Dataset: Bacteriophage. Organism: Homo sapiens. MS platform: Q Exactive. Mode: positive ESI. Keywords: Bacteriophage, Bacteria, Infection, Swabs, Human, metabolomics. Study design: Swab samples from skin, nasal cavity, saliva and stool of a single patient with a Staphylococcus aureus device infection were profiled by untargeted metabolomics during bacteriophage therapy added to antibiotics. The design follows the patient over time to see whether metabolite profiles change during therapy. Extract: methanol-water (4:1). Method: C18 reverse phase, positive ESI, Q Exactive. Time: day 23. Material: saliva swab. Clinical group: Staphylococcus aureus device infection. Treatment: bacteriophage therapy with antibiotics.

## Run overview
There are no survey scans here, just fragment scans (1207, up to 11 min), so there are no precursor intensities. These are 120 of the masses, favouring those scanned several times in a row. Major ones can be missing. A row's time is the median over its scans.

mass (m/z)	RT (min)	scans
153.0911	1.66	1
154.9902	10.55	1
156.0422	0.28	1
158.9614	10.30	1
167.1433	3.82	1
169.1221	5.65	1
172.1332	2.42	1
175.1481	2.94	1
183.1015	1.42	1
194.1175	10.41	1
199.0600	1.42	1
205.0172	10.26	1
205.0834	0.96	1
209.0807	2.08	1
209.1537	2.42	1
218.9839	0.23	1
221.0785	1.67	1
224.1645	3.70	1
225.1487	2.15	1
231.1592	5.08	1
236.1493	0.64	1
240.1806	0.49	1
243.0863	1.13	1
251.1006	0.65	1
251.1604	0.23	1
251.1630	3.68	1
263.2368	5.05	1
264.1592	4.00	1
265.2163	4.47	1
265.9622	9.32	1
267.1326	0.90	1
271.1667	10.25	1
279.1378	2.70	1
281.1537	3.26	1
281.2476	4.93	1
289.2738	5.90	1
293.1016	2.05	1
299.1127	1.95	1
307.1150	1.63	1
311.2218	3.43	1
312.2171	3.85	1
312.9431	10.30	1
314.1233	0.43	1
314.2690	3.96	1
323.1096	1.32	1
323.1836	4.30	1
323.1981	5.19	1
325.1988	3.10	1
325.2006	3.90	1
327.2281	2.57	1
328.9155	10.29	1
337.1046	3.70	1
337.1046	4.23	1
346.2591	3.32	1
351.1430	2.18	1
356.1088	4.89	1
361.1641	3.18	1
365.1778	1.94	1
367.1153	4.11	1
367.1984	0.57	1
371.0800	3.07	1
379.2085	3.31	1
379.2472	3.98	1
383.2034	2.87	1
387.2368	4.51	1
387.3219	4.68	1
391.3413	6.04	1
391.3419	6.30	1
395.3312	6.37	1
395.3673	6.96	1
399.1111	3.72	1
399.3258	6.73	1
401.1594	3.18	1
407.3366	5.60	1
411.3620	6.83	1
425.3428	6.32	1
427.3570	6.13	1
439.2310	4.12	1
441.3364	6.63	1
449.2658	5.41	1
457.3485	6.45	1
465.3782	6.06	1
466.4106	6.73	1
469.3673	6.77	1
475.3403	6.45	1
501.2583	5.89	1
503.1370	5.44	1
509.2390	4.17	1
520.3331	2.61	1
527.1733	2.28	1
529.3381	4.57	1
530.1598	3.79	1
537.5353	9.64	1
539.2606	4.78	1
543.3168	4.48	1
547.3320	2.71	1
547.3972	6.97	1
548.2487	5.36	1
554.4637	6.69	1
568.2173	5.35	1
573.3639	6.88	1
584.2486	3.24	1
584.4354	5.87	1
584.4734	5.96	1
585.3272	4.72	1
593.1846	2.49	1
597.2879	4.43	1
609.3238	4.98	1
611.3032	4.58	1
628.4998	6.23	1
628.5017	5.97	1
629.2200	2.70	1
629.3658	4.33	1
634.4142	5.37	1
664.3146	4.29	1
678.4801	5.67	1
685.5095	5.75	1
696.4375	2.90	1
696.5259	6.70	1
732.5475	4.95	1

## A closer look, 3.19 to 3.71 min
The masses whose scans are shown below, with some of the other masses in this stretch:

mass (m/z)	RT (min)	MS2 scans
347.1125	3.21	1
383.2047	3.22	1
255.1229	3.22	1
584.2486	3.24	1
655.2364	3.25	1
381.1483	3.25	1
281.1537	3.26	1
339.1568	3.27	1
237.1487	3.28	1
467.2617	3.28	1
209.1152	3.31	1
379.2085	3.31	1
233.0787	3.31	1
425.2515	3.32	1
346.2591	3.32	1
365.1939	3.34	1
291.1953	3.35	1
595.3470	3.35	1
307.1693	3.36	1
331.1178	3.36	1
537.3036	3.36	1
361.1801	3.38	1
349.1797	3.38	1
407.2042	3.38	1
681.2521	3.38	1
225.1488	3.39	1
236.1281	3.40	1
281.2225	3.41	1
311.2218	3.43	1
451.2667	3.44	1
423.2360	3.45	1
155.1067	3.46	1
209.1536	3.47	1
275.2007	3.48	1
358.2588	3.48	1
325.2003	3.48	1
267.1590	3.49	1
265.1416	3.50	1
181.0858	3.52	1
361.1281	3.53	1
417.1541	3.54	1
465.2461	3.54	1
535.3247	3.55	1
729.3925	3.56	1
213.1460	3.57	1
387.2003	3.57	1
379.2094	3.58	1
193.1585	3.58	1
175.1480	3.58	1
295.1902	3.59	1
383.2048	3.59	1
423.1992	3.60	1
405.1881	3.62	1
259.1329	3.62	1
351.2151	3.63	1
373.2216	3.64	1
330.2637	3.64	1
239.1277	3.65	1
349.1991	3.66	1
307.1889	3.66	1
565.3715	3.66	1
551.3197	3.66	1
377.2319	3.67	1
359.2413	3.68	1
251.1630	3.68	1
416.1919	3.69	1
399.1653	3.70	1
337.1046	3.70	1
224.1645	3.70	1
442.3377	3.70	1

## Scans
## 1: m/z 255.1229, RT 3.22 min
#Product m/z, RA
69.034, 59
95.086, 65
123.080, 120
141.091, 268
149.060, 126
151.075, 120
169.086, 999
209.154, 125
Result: Ion C13H19O5+, likely [M+H]+ of C13H18O5; structure open.
Assigned peaks: 69.034: C4H5O+; 95.086: C7H11+; 123.080: C8H11O+; 141.091: C8H13O2+; 149.060: C9H9O2+; 151.075: C9H11O2+; 169.086: C9H13O3+ loss of C4H6O2

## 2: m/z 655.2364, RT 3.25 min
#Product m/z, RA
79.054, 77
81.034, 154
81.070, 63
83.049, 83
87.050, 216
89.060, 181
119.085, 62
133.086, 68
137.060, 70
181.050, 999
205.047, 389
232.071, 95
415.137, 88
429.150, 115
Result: Ion C32H40NaO13+, likely [M+Na]+ of C32H40O13; structure open. A better scan would help confirm this.
Assigned peaks: 79.054: C6H7+; 81.034: C5H5O+; 81.070: C6H9+; 83.049: C5H7O+; 89.060: C4H9O2+; 119.085: C9H11+; 133.086: C6H13O3+; 137.060: C8H9O2+; 181.050: C9H9O4+; 205.047: C9H10NaO4+; 415.137: C20H24NaO8+

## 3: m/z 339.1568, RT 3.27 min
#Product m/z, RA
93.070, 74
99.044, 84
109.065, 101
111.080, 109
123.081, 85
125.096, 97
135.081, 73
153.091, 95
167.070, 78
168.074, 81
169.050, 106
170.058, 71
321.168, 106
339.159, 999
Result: Best ion formula, uncertain: C19H24NaO4+.
Possible structures for C19H24O4 [M+Na]+ (probability): CC(C)(c1ccc(OCCO)cc1)c1ccc(OCCO)cc1: 0.25; none of these: 0.75
Assigned peaks: 93.070: C7H9+; 99.044: C5H7O2+; 109.065: C7H9O+; 111.080: C7H11O+; 123.081: C8H11O+; 125.096: C8H13O+; 135.081: C9H11O+; 153.091: C9H13O2+; 167.070: C9H11O3+; 169.050: C8H9O4+; 170.058: C8H10O4+•; 339.159: C19H24NaO4+ (precursor)

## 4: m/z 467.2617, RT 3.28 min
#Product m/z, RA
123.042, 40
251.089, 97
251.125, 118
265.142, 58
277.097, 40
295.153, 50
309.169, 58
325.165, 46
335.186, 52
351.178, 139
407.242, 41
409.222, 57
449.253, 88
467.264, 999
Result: Ion C23H40NaO8+, likely [M+Na]+ of C23H40O8; structure open.
Assigned peaks: 123.042: C5H8NaO2+; 251.089: C11H16NaO5+; 251.125: C12H20NaO4+; 295.153: C14H24NaO5+; 309.169: C17H25O5+; 325.165: C17H25O6+; 351.178: C17H28NaO6+; 407.242: C23H35O6+; 467.264: C23H40NaO8+ (precursor)

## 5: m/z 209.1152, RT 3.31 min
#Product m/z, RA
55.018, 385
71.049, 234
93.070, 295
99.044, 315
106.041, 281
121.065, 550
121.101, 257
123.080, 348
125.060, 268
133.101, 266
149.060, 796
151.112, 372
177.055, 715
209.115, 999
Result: Best ion formula, uncertain: C10H18NaO3+. This spectrum alone may not be enough to confirm it.
Assigned peaks: 55.018: C3H3O+; 71.049: C4H7O+; 93.070: C7H9+; 99.044: C5H7O2+; 121.065: C8H9O+; 121.101: C9H13+; 123.080: C8H11O+; 125.060: C7H9O2+; 133.101: C10H13+; 151.112: C10H15O+; 209.115: C10H18NaO3+ (precursor)

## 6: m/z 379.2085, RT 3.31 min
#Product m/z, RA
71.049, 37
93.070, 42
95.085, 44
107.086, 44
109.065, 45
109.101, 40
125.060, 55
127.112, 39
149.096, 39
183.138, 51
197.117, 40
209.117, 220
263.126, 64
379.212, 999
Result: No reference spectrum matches. Tentative formulas, best first: C19H32NaO6+, score 0.23. By mass alone: 149.096 C10H13O+, 127.112 C8H15O+, 125.060 C7H9O2+, 109.101 C8H13+, 109.065 C7H9O+, 107.086 C8H11+, 95.085 C7H11+, 93.070 C7H9+, 71.049 C4H7O+.

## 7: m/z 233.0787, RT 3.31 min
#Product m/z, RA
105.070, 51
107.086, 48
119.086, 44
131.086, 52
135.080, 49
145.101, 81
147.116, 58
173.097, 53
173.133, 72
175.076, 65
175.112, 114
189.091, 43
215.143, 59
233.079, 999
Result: Best ion formula, uncertain: C11H14NaO4+.
Assigned peaks: 105.070: C8H9+; 107.086: C8H11+; 119.086: C9H11+; 131.086: C10H11+; 135.080: C9H11O+ loss of C2H3NaO3; 175.076: C11H11O2+; 233.079: C11H14NaO4+ (precursor)

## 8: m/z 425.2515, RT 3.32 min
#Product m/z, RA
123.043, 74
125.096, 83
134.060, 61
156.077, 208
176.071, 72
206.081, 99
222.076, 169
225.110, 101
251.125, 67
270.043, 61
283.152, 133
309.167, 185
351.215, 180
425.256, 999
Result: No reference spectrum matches. Formula: undetermined. By mass alone: 156.077 C6H10N3O2+, 125.096 C8H13O+.

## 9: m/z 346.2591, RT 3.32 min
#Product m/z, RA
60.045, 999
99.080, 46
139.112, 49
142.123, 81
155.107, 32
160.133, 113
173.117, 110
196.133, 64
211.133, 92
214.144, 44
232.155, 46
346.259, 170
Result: Best ion formula, uncertain: C18H36NO5+. A better scan would help confirm this.
Assigned peaks: 99.080: C6H11O+; 139.112: C9H15O+; 160.133: C8H18NO2+; 173.117: C9H17O3+; 214.144: C11H20NO3+; 232.155: C11H22NO4+; 346.259: C18H36NO5+ (precursor)

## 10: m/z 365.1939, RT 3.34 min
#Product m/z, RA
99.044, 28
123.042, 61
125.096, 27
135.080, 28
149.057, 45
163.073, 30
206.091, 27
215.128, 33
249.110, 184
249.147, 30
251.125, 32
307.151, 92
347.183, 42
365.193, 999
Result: Best ion formula, uncertain: C18H30NaO6+. A better scan would help confirm this.
Assigned peaks: 99.044: C5H7O2+; 123.042: C5H8NaO2+; 125.096: C8H13O+; 135.080: C9H11O+; 149.057: C7H10NaO2+; 163.073: C8H12NaO2+; 215.128: C11H19O4+; 249.110: C12H18NaO4+; 249.147: C13H22NaO3+; 251.125: C12H20NaO4+; 307.151: C15H24NaO5+ loss of C3H6O; 347.183: C18H28NaO5+ loss of H2O; 365.193: C18H30NaO6+ (precursor)

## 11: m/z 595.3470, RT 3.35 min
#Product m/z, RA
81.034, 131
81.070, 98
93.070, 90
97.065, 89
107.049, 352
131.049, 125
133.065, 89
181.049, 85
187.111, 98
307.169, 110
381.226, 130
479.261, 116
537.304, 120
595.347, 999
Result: Best ion formula, uncertain: C32H51O10+. A better scan would help confirm this.
Assigned peaks: 81.034: C5H5O+; 81.070: C6H9+; 93.070: C7H9+; 97.065: C6H9O+; 107.049: C7H7O+; 131.049: C9H7O+; 133.065: C9H9O+; 181.049: C9H9O4+; 307.169: C21H23O2+; 595.347: C32H51O10+ (precursor)

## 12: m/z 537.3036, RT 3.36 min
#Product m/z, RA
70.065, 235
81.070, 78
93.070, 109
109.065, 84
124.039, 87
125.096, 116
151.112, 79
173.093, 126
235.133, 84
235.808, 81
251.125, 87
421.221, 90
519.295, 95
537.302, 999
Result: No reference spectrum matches. Formula: undetermined. Neutral losses: H2O to 519.295. By mass alone: 151.112 C10H15O+, 125.096 C8H13O+, 124.039 C6H6NO2+, 109.065 C7H9O+, 93.070 C7H9+, 81.070 C6H9+, 70.065 C4H8N+. Possible markers: 70.065 (proline immonium).

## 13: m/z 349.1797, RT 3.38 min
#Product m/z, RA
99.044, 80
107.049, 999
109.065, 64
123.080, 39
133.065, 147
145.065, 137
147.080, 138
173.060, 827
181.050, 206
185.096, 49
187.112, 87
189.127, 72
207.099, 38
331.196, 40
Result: Best ion formula, uncertain: C23H25O3+.
Assigned peaks: 99.044: C5H7O2+; 107.049: C7H7O+; 109.065: C7H9O+; 133.065: C9H9O+; 145.065: C10H9O+; 147.080: C10H11O+; 173.060: C11H9O2+; 185.096: C13H13O+; 187.112: C13H15O+; 189.127: C13H17O+

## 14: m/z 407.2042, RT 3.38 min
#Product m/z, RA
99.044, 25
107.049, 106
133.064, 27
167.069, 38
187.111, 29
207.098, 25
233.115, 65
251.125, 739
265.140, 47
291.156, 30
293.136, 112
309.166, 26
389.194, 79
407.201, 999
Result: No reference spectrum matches. Formula: undetermined. Neutral losses: H2O to 389.194. By mass alone: 107.049 C7H7O+.

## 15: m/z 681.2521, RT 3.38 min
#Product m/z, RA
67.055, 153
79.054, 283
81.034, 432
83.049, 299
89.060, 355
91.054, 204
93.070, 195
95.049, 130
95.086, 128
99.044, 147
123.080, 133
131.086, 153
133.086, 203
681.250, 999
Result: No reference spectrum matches. Tentative formulas, best first: C29H46O16P+, score 0.41; C34H42NaO13+, score 0.15; C36H41O13+, score 0.11. By mass alone: 133.086 C6H13O3+, 131.086 C10H11+, 123.080 C8H11O+, 99.044 C5H7O2+, 95.086 C7H11+, 95.049 C6H7O+, 93.070 C7H9+, 91.054 C7H7+, 89.060 C4H9O2+, 83.049 C5H7O+, 81.034 C5H5O+, 79.054 C6H7+, 67.055 C5H7+. Possible markers: 133.086 (polyethylene glycol unit), 91.054 (benzyl or tropylium), 89.060 (polyethylene glycol unit).

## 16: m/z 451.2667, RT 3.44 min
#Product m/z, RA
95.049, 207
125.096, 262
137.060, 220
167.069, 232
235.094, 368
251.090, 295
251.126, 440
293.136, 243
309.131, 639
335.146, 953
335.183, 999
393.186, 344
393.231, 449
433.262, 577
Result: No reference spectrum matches. Tentative formulas, best first: C23H40NaO7+, score 0.13. By mass alone: 125.096 C8H13O+, 95.049 C6H7O+.

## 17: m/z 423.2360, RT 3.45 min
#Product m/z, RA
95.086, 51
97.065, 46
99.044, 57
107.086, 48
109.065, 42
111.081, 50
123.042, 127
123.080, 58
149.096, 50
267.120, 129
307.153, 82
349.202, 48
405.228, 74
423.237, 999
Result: Best ion formula, uncertain: C21H36NaO7+. A better scan would help confirm this.
Assigned peaks: 95.086: C7H11+; 97.065: C6H9O+; 99.044: C5H7O2+; 107.086: C8H11+; 109.065: C7H9O+; 111.081: C7H11O+; 123.042: C5H8NaO2+; 123.080: C8H11O+; 149.096: C10H13O+; 267.120: C12H20NaO5+; 349.202: C20H29O5+; 423.237: C21H36NaO7+ (precursor)

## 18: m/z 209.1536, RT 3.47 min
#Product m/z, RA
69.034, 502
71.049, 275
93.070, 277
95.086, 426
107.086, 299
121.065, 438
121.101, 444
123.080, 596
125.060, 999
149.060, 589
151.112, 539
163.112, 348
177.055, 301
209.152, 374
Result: Ion C13H21O2+, likely [M+H]+ of C13H20O2; structure open.
Possible structures for C13H20O2 [M+H]+ (probability): CC(=O)C=CC12OC1(C)CCCC2(C)C: 0.07; hydroxy-beta-ionone, CC(=O)C=CC1=C(C)CC(O)CC1(C)C: 0.05; none of these: 0.88
Assigned peaks: 69.034: C4H5O+; 71.049: C4H7O+; 93.070: C7H9+; 95.086: C7H11+; 107.086: C8H11+; 121.065: C8H9O+ loss of C5H12O; 121.101: C9H13+ loss of C4H8O2; 123.080: C8H11O+ loss of C5H10O; 125.060: C7H9O2+ loss of C6H12; 151.112: C10H15O+ loss of C3H6O; 163.112: C11H15O+ loss of C2H6O; 209.152: C13H21O2+ (precursor)

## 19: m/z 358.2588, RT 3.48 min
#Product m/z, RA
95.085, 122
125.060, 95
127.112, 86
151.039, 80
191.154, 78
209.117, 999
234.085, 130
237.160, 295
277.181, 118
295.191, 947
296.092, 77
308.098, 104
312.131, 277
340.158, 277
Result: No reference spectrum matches. Tentative formulas, best first: C19H36NO5+, score 0.37. By mass alone: 127.112 C8H15O+, 125.060 C7H9O2+, 95.085 C7H11+.

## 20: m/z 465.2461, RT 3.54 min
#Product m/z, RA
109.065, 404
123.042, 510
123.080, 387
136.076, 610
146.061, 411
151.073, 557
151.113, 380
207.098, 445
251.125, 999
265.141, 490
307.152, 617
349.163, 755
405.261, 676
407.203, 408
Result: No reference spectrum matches. Formula: undetermined. By mass alone: 136.076 C8H10NO+, 123.080 C8H11O+, 109.065 C7H9O+. Possible markers: 136.076 (tyrosine immonium).

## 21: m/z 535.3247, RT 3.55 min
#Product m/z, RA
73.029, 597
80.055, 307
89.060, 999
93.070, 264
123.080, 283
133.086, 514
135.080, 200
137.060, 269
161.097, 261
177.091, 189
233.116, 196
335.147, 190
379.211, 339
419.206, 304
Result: Best ion formula, uncertain: C28H48NaO8+. A better scan would help confirm this.
Assigned peaks: 73.029: C3H5O2+; 93.070: C7H9+; 123.080: C8H11O+; 135.080: C9H11O+; 137.060: C8H9O2+; 161.097: C11H13O+; 177.091: C11H13O2+; 335.147: C16H24NaO6+; 379.211: C21H31O6+; 419.206: C21H32NaO7+

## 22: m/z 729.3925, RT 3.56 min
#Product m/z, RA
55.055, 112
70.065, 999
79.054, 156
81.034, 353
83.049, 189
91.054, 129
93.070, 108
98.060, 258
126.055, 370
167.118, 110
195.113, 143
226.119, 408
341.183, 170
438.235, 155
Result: Ion C35H53N8O9+, likely [M+H]+ of C35H52N8O9; structure open.
Possible structures for C35H52N8O9 [M+H]+ (probability): NC(=O)CCC(NC(=O)C1CCCN1C(=O)C1CCCN1C(=O)C1CCCN1C(=O)C1CCCN1C(=O)C1CCCN1)C(=O)N1CCCC1C(=O)O (in silico): 0.15; none of these: 0.85
Assigned peaks: 55.055: C4H7+; 70.065: C4H8N+; 79.054: C6H7+; 81.034: C5H5O+; 83.049: C5H7O+; 91.054: C7H7+; 93.070: C7H9+; 98.060: C5H8NO+; 126.055: C6H8NO2+; 167.118: C9H15N2O+; 195.113: C10H15N2O2+; 226.119: C10H16N3O3+; 438.235: C20H32N5O6+

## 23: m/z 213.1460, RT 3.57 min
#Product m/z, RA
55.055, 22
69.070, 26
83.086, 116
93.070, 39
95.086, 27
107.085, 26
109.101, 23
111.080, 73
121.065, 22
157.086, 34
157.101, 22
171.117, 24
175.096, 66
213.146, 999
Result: Best ion formula, uncertain: C10H22NaO3+.
Assigned peaks: 55.055: C4H7+; 69.070: C5H9+; 83.086: C6H11+; 93.070: C7H9+; 95.086: C7H11+; 107.085: C8H11+; 109.101: C8H13+; 111.080: C7H11O+; 213.146: C10H22NaO3+ (precursor)

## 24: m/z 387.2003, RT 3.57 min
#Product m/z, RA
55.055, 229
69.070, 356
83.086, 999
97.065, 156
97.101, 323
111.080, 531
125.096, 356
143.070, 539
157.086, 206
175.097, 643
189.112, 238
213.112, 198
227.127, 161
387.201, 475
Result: Best ion formula, uncertain: C19H31O8+.
Assigned peaks: 55.055: C4H7+; 69.070: C5H9+; 83.086: C6H11+; 97.065: C6H9O+; 97.101: C7H13+; 111.080: C7H11O+; 125.096: C8H13O+; 143.070: C7H11O3+; 157.086: C8H13O3+; 175.097: C8H15O4+; 189.112: C9H17O4+; 213.112: C11H17O4+; 227.127: C12H19O4+; 387.201: C19H31O8+ (precursor)

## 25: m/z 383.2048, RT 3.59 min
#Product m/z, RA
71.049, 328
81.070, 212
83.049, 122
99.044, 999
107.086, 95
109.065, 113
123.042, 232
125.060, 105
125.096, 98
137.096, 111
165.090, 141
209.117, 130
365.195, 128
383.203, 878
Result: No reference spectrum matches. Tentative formulas, best first: C18H32NaO7+, score 0.09. Neutral losses: H2O to 365.195. By mass alone: 137.096 C9H13O+, 125.096 C8H13O+, 125.060 C7H9O2+, 109.065 C7H9O+, 107.086 C8H11+, 99.044 C5H7O2+, 83.049 C5H7O+, 81.070 C6H9+, 71.049 C4H7O+.

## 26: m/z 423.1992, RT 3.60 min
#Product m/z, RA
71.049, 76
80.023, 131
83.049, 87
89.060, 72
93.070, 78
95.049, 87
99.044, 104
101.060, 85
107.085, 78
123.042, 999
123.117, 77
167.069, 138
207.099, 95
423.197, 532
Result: Best ion formula, uncertain: C20H32NaO8+. This ion alone may not settle the call.
Assigned peaks: 71.049: C4H7O+; 83.049: C5H7O+; 89.060: C4H9O2+; 93.070: C7H9+; 95.049: C6H7O+; 99.044: C5H7O2+; 101.060: C5H9O2+; 107.085: C8H11+; 123.042: C5H8NaO2+; 123.117: C9H15+; 167.069: C7H12NaO3+; 207.099: C10H16NaO3+; 423.197: C20H32NaO8+ (precursor)

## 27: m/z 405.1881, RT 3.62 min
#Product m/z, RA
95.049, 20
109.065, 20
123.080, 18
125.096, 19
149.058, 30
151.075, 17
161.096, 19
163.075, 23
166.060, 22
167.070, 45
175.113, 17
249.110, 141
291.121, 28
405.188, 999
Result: Ion C20H30NaO7+, likely [M+Na]+ of C20H30O7; structure open.
Possible structures for C20H30O7 [M+Na]+ (probability): Botcinin I, CCCCC(=O)C=CC(=O)OC1C(C)OC2(C)C(O)C(C)C(=O)OC2C1C: 0.23; none of these: 0.77
Assigned peaks: 95.049: C6H7O+; 109.065: C7H9O+; 123.080: C8H11O+; 125.096: C8H13O+; 149.058: C7H10NaO2+; 151.075: C9H11O2+; 161.096: C11H13O+; 163.075: C10H11O2+; 167.070: C9H11O3+; 175.113: C12H15O+; 249.110: C12H18NaO4+; 291.121: C14H20NaO5+; 405.188: C20H30NaO7+ (precursor)

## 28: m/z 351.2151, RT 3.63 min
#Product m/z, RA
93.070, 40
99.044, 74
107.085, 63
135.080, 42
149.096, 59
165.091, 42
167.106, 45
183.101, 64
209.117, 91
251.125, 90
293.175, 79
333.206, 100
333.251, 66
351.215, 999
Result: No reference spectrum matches. Formula: undetermined. By mass alone: 149.096 C10H13O+, 107.085 C8H11+, 99.044 C5H7O2+, 93.070 C7H9+.

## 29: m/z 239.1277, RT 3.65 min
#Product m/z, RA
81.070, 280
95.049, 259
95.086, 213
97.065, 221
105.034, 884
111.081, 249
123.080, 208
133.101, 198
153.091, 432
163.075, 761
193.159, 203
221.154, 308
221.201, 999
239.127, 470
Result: Ion C13H19O4+, likely [M+H]+ of C13H18O4; structure open.
Assigned peaks: 81.070: C6H9+; 95.049: C6H7O+; 95.086: C7H11+; 97.065: C6H9O+; 105.034: C7H5O+; 111.081: C7H11O+; 123.080: C8H11O+; 133.101: C10H13+; 153.091: C9H13O2+ loss of C4H6O2; 163.075: C10H11O2+ loss of C3H8O2; 239.127: C13H19O4+ (precursor)

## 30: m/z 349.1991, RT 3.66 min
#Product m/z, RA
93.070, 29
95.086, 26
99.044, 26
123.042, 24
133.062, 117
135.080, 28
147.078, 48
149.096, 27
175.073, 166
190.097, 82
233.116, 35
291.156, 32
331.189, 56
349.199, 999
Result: Best ion formula, uncertain: C18H30NaO5+.
Assigned peaks: 93.070: C7H9+; 95.086: C7H11+; 99.044: C5H7O2+; 123.042: C5H8NaO2+; 133.062: C7H10NaO+; 135.080: C9H11O+; 147.078: C8H12NaO+; 149.096: C10H13O+; 175.073: C9H12NaO2+; 233.116: C12H18NaO3+; 291.156: C15H24NaO4+ loss of C3H6O; 331.189: C18H28NaO4+ loss of H2O; 349.199: C18H30NaO5+ (precursor)

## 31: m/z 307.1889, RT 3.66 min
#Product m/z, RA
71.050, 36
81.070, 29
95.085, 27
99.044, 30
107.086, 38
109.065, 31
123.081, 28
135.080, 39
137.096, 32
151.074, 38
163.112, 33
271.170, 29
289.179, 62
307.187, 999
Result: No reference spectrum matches. Formula: undetermined. Neutral losses: H2O to 289.179. By mass alone: 163.112 C11H15O+, 137.096 C9H13O+, 135.080 C9H11O+, 123.081 C8H11O+, 109.065 C7H9O+, 107.086 C8H11+, 99.044 C5H7O2+, 95.085 C7H11+, 81.070 C6H9+, 71.050 C4H7O+.

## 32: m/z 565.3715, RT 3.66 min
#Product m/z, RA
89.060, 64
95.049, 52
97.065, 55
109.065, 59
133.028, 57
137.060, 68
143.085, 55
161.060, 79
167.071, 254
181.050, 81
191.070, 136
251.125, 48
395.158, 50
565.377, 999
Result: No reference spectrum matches. Tentative formulas, best first: C30H54NaO8+, score 0.21. By mass alone: 167.071 C9H11O3+, 137.060 C8H9O2+, 109.065 C7H9O+, 97.065 C6H9O+, 95.049 C6H7O+, 89.060 C4H9O2+. Possible markers: 89.060 (polyethylene glycol unit).

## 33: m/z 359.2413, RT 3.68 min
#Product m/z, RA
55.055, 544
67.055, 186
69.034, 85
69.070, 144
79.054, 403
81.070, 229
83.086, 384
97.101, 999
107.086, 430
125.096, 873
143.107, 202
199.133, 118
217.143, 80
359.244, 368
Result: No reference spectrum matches. Formula: undetermined. By mass alone: 143.107 C8H15O2+, 125.096 C8H13O+, 107.086 C8H11+, 97.101 C7H13+, 83.086 C6H11+, 81.070 C6H9+, 79.054 C6H7+, 69.070 C5H9+, 69.034 C4H5O+, 67.055 C5H7+, 55.055 C4H7+.

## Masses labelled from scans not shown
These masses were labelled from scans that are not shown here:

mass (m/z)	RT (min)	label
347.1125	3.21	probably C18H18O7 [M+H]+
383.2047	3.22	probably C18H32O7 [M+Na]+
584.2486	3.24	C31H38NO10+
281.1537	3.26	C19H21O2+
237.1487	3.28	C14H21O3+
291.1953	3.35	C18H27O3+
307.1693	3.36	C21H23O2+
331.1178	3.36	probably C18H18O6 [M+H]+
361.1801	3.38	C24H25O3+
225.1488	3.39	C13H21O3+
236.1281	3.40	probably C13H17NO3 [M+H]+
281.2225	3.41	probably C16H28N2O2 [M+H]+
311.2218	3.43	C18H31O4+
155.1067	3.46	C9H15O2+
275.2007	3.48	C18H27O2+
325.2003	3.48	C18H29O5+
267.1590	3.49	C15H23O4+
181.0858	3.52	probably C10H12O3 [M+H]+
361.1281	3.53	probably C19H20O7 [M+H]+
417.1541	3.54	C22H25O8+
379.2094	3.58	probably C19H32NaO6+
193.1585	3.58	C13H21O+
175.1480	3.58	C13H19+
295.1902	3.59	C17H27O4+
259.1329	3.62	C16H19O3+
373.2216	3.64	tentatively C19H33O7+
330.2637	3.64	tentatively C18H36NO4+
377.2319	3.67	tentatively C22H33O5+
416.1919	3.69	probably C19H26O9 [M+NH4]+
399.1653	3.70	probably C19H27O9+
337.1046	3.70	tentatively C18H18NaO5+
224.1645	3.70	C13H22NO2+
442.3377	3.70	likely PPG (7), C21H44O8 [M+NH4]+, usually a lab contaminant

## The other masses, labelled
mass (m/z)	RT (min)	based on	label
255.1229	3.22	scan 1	probably C13H18O5 [M+H]+
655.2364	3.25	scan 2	probably C32H40O13 [M+Na]+
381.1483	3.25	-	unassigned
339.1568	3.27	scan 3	tentatively C19H24NaO4+
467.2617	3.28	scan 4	probably C23H40O8 [M+Na]+
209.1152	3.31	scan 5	tentatively C10H18NaO3+
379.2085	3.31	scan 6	unassigned
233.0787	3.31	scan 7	tentatively C11H14NaO4+
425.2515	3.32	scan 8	unassigned
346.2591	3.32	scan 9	tentatively C18H36NO5+
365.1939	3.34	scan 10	tentatively C18H30NaO6+
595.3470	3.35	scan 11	tentatively C32H51O10+
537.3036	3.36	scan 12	unassigned
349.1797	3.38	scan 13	tentatively C23H25O3+
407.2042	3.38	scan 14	unassigned
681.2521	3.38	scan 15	unassigned
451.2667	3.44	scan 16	unassigned
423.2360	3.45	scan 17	tentatively C21H36NaO7+
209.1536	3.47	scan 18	probably C13H20O2 [M+H]+
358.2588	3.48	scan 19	unassigned
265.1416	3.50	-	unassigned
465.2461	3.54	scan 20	unassigned
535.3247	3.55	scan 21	tentatively C28H48NaO8+
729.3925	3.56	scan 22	probably C35H52N8O9 [M+H]+
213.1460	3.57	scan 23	tentatively C10H22NaO3+
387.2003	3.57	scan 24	tentatively C19H31O8+
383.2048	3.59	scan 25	unassigned
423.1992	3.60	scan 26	tentatively C20H32NaO8+
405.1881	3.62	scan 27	probably C20H30O7 [M+Na]+
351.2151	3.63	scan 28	unassigned
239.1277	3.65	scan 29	probably C13H18O4 [M+H]+
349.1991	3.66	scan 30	tentatively C18H30NaO5+
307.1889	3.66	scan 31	unassigned
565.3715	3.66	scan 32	unassigned
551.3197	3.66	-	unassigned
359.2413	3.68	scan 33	unassigned
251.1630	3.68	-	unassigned